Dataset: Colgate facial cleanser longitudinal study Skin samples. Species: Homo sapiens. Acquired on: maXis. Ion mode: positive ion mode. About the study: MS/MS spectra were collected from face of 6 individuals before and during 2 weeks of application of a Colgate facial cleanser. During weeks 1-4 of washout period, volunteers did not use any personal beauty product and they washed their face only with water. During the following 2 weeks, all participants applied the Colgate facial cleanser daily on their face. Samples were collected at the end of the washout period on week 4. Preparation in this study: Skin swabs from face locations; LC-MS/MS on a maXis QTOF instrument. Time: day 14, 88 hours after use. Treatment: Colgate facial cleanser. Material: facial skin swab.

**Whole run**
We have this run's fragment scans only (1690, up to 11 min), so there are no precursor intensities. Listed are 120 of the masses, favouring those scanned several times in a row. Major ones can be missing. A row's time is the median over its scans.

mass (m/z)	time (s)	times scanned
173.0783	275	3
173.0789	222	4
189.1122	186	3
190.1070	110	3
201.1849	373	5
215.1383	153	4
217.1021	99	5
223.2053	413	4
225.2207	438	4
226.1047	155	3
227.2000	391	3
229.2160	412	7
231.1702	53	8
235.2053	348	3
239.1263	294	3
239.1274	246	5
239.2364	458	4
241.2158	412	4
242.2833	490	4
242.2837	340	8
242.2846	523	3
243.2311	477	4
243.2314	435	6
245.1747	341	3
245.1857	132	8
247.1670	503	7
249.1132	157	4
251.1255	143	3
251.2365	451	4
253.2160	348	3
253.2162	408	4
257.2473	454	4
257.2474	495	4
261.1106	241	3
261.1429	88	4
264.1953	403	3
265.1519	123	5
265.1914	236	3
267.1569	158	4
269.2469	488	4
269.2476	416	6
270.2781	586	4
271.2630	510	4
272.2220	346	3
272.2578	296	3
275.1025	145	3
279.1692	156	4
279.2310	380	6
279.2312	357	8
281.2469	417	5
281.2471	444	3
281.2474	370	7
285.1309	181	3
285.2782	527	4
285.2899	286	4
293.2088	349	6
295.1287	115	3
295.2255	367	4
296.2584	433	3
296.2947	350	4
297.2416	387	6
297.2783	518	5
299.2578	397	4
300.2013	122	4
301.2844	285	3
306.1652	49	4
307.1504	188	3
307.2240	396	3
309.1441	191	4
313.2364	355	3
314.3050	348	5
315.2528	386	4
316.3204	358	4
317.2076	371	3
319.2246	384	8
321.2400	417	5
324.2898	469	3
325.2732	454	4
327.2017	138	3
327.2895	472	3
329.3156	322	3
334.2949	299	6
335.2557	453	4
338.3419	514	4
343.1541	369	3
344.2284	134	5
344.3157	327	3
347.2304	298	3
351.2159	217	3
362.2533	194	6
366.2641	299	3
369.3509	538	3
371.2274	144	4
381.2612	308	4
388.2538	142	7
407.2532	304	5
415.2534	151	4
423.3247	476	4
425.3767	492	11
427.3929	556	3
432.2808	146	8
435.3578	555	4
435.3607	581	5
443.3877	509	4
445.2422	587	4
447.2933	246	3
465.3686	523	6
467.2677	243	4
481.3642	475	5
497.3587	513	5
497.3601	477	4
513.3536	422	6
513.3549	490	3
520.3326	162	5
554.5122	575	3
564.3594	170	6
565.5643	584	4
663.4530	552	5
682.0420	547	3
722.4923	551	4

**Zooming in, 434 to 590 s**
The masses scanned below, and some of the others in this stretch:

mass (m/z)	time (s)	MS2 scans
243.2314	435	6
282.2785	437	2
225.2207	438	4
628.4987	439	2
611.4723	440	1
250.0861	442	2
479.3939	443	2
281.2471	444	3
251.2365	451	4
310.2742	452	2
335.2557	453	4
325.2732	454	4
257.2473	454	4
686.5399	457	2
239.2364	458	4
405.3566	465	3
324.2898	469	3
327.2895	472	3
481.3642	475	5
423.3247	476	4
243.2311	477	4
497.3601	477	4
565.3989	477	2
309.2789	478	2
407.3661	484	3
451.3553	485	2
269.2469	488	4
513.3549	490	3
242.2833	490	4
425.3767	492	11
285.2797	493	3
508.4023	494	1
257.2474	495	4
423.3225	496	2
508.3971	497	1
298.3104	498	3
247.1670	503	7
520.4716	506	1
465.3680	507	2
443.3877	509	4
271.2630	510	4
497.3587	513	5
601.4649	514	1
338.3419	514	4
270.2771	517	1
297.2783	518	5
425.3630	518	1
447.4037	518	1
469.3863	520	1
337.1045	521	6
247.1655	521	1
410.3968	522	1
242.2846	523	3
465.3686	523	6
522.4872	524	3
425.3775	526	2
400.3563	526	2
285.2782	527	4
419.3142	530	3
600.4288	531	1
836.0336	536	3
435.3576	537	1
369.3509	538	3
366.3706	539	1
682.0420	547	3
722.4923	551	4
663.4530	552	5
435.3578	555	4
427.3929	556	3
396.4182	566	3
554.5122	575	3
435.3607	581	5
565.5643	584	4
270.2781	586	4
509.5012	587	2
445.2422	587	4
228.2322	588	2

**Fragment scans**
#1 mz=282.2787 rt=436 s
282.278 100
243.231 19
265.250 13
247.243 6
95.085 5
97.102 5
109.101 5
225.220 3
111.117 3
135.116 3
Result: The ion is C18H36NO+. (p = 0.99).
Peak formulas, by exact mass: 282.278: C18H36NO+ (precursor); 265.250: C18H33O+ (loss of NH3); 247.243: C18H31+ (loss of H2O + NH3); 225.220: C15H29O+ (loss of C3H7N); 135.116: C10H15+; 111.117: C8H15+; 109.101: C8H13+; 97.102: C7H13+; 95.085: C7H11+

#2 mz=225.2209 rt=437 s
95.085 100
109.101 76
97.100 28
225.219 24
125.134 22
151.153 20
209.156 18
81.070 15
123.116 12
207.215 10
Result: The ion is C15H29O+. (p = 1.00).
Peak formulas, by exact mass: 225.219: C15H29O+ (precursor); 123.116: C9H15+; 109.101: C8H13+; 97.100: C7H13+; 95.085: C7H11+; 81.070: C6H9+

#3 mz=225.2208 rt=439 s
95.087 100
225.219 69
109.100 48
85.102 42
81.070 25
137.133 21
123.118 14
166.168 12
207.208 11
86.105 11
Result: The ion is C15H29O+. (p = 1.00).
Peak formulas, by exact mass: 225.219: C15H29O+ (precursor); 137.133: C10H17+ (loss of C5H12O); 123.118: C9H15+; 109.100: C8H13+; 95.087: C7H11+; 85.102: C6H13+; 81.070: C6H9+

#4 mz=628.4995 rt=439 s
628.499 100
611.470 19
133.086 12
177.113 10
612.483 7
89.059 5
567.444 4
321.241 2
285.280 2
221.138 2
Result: The ion is C32H70NO10+. (p = 0.98).
Peak formulas, by exact mass: 628.499: C32H70NO10+ (precursor); 611.470: C32H67O10+ (loss of NH3); 567.444: C30H63O9+ (loss of C2H7NO); 321.241: C20H33O3+; 285.280: C18H37O2+; 221.138: C10H21O5+; 133.086: C6H13O3+; 89.059: C4H9O2+

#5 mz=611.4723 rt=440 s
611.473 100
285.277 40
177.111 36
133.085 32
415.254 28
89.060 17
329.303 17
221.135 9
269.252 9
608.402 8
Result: [M+H]+ of C32H66O10; a weak lead is CCCCCCCCCCCCCCOCCOCCOCCOCCOCCOCCOCCOCCOCCO or something close to it. (p = 0.68).
Peak formulas, by exact mass: 611.473: C32H67O10+ (precursor); 415.254: C18H39O10+; 329.303: C20H41O3+; 285.277: C18H37O2+; 177.111: C8H17O4+; 133.085: C6H13O3+; 89.060: C4H9O2+

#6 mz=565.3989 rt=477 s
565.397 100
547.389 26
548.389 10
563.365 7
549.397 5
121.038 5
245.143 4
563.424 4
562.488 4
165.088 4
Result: Neutral losses: H2O to 547.389.

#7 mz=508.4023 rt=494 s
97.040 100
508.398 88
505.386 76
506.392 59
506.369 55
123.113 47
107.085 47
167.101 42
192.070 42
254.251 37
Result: Best ion formula, uncertain: C30H54NO5+. A better scan would help confirm this. Some main peaks are unassigned, so the spectrum may be mixed.

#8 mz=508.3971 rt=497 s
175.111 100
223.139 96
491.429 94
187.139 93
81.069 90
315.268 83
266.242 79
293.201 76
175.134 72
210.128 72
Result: Best ion formula, uncertain: C30H54NO5+. A better scan would help confirm this.

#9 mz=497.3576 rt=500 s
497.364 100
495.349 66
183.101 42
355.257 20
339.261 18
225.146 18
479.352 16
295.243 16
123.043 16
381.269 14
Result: Best ion formula, uncertain: C30H50NaO4+. Another ion of the same compound would help confirm this.

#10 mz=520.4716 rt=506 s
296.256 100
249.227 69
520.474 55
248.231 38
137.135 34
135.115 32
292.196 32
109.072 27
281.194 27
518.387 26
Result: Best ion formula, uncertain: C33H62NO3+. Some main peaks are unassigned, so the spectrum may be mixed.

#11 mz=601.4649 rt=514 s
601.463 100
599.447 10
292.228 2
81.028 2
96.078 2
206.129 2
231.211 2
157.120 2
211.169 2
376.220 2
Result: Best ion formula, uncertain: C32H66NaO8+. Another ion of the same compound would help confirm this.

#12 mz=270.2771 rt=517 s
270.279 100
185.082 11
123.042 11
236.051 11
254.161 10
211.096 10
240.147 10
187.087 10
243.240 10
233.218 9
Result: Best ion formula, uncertain: C17H36NO+. A better scan would help confirm this.

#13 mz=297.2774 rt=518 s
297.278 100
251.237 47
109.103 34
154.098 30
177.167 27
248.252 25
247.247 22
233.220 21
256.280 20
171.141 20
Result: Best ion formula, uncertain: C19H37O2+.

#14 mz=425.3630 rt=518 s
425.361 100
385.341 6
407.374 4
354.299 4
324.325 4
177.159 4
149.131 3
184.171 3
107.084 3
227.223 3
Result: Best ion formula, uncertain: C26H49O4+. A better scan would help confirm this.

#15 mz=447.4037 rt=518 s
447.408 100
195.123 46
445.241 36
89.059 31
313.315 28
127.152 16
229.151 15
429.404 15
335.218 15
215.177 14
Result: Low-mass fragments fit 89.059 C4H9O2+. Possible markers: 89.059 (polyethylene glycol unit).

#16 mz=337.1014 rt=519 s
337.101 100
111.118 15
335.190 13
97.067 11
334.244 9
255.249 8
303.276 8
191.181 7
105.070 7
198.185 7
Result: Best ion formula, uncertain: C18H18NaO5+. A better scan would help confirm this.

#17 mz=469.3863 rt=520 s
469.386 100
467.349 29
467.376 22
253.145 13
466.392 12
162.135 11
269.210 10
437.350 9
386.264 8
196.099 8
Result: Best ion formula, uncertain: C26H54NaO5+. Another ion of the same compound would help confirm this.

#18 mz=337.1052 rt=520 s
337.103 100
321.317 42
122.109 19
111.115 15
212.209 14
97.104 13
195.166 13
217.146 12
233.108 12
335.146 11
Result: Best ion formula, uncertain: C18H18NaO5+. A better scan would help confirm this.

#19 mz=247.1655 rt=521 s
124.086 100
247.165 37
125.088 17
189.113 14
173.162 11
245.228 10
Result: The ion is C12H19N6+. A better scan would help confirm this. (p = 0.95).
Peak formulas, by exact mass: 247.165: C12H19N6+ (precursor); 189.113: C10H13N4+ (loss of C2H6N2); 124.086: C6H10N3+

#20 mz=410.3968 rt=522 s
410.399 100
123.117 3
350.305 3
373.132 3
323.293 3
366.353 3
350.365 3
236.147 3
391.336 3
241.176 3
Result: Best ion formula, uncertain: C26H52NO2+. A better scan would help confirm this.

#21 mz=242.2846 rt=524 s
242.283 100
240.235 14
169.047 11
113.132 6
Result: Best ion formula, uncertain: C16H36N+.

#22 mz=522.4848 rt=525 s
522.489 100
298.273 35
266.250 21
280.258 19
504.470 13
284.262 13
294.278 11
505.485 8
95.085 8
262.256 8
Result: Probably Cer 33:2;O2, C33H63NO3, as [M+H]+.

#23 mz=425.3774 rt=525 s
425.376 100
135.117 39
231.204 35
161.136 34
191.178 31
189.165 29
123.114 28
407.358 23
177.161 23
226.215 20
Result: Best ion formula, uncertain: C30H49O+.

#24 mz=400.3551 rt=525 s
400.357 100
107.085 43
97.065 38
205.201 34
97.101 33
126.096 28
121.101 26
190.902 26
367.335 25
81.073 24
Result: Best ion formula, uncertain: C27H46NO+. A better scan would help confirm this. Some main peaks are unassigned, so the spectrum may be mixed.

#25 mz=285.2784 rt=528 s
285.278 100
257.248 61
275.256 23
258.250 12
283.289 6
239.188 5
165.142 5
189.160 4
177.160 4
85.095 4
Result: ethyl hexadecanoate, CCCCCCCCCCCCCCCC(=O)OCC or a close isomer (C18H36O2, [M+H]+). A better scan would help confirm this. (p = 0.93).
Ranked candidates for C18H36O2 [M+H]+: ethyl hexadecanoate, CCCCCCCCCCCCCCCC(=O)OCC (39%); something else (61%)
Peak formulas, by exact mass: 285.278: C18H37O2+ (precursor); 257.248: C16H33O2+ (loss of C2H4)

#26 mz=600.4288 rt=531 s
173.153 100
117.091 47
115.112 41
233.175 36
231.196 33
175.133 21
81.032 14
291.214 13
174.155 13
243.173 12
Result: Low-mass fragments fit 117.091 C6H13O2+.

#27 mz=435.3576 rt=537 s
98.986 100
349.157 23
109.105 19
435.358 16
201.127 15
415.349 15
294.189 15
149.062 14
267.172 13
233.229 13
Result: Best ion formula, uncertain: C24H52O4P+. Some main peaks are unassigned, so the spectrum may be mixed.

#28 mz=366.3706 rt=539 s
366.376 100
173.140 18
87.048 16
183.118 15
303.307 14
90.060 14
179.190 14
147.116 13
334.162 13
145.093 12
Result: Best ion formula, uncertain: C24H48NO+. A better scan would help confirm this.

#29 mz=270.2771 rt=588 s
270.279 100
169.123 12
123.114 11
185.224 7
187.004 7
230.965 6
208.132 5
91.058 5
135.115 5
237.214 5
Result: Best ion formula, uncertain: C17H36NO+. A better scan would help confirm this.

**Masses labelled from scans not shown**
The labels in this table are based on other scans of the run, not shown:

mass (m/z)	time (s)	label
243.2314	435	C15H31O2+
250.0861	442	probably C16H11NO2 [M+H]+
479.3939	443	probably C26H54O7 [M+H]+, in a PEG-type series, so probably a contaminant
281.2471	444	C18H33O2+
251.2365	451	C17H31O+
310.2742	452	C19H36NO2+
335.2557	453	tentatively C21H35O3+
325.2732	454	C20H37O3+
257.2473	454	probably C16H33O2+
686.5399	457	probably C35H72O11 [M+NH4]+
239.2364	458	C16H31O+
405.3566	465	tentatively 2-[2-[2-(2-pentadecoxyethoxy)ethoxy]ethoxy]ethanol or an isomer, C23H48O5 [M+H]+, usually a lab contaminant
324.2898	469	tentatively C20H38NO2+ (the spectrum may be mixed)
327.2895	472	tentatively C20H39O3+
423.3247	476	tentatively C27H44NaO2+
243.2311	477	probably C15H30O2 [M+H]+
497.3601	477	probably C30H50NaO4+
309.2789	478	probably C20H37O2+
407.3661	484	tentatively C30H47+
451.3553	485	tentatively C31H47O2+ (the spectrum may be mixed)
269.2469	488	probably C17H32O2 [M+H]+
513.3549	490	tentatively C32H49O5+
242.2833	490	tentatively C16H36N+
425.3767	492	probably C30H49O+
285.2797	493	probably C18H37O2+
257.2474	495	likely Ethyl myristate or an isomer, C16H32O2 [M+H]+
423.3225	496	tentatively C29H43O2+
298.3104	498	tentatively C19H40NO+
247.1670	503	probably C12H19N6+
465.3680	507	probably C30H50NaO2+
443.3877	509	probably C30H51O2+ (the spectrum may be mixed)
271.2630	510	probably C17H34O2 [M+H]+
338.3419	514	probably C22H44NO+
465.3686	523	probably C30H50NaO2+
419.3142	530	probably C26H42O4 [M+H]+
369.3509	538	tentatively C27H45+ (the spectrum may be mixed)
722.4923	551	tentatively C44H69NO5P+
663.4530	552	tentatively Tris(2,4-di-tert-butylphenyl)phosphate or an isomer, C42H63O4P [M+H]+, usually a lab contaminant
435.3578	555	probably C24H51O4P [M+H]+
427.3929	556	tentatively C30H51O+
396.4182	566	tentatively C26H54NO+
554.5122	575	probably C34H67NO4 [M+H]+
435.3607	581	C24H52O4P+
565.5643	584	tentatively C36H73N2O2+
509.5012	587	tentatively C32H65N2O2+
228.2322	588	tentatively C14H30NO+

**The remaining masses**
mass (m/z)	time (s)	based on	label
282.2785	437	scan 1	C18H36NO+
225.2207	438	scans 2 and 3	C15H29O+
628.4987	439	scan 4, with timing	probably [M+NH4]+ of the molecule that gives 611.4723 (tentatively CCCCCCCCCCCCCCOCCOCCOCCOCCOCCOCCOCCOCCOCCO or an isomer), usually a lab contaminant
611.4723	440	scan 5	tentatively CCCCCCCCCCCCCCOCCOCCOCCOCCOCCOCCOCCOCCOCCO or an isomer, C32H66O10 [M+H]+, usually a lab contaminant
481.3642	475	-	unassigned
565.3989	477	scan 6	unassigned
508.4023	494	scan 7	tentatively C30H54NO5+ (the spectrum may be mixed)
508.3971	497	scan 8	tentatively C30H54NO5+
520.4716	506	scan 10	tentatively C33H62NO3+ (the spectrum may be mixed)
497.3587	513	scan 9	tentatively C30H50NaO4+
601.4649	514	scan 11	tentatively C32H66NaO8+
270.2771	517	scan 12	tentatively C17H36NO+
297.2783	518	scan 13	tentatively C19H37O2+
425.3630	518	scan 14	tentatively C26H49O4+
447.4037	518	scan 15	unassigned
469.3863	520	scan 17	tentatively C26H54NaO5+
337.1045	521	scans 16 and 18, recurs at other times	tentatively C18H18NaO5+ (perhaps background, or a peak's tail)
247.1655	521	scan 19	probably C12H19N6+
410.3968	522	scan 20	tentatively C26H52NO2+
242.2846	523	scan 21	tentatively C16H36N+
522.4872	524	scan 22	likely Cer 33:2;O2, C33H63NO3 [M+H]+
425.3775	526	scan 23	tentatively C30H49O+
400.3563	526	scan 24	tentatively C27H46NO+ (the spectrum may be mixed)
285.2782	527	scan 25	likely ethyl hexadecanoate or an isomer, C18H36O2 [M+H]+
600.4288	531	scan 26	unassigned
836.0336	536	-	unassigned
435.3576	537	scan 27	tentatively C24H52O4P+ (the spectrum may be mixed)
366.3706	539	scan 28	tentatively C24H48NO+
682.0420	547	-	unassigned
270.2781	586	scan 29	tentatively C17H36NO+
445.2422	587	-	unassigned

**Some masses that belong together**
- At 440 s, 2 masses probably come from one molecule, tentatively CCCCCCCCCCCCCCOCCOCCOCCOCCOCCOCCOCCOCCOCCO or an isomer (C32H66O10), usually a lab contaminant: 611.4723 [M+H]+ and 628.4987 [M+NH4]+.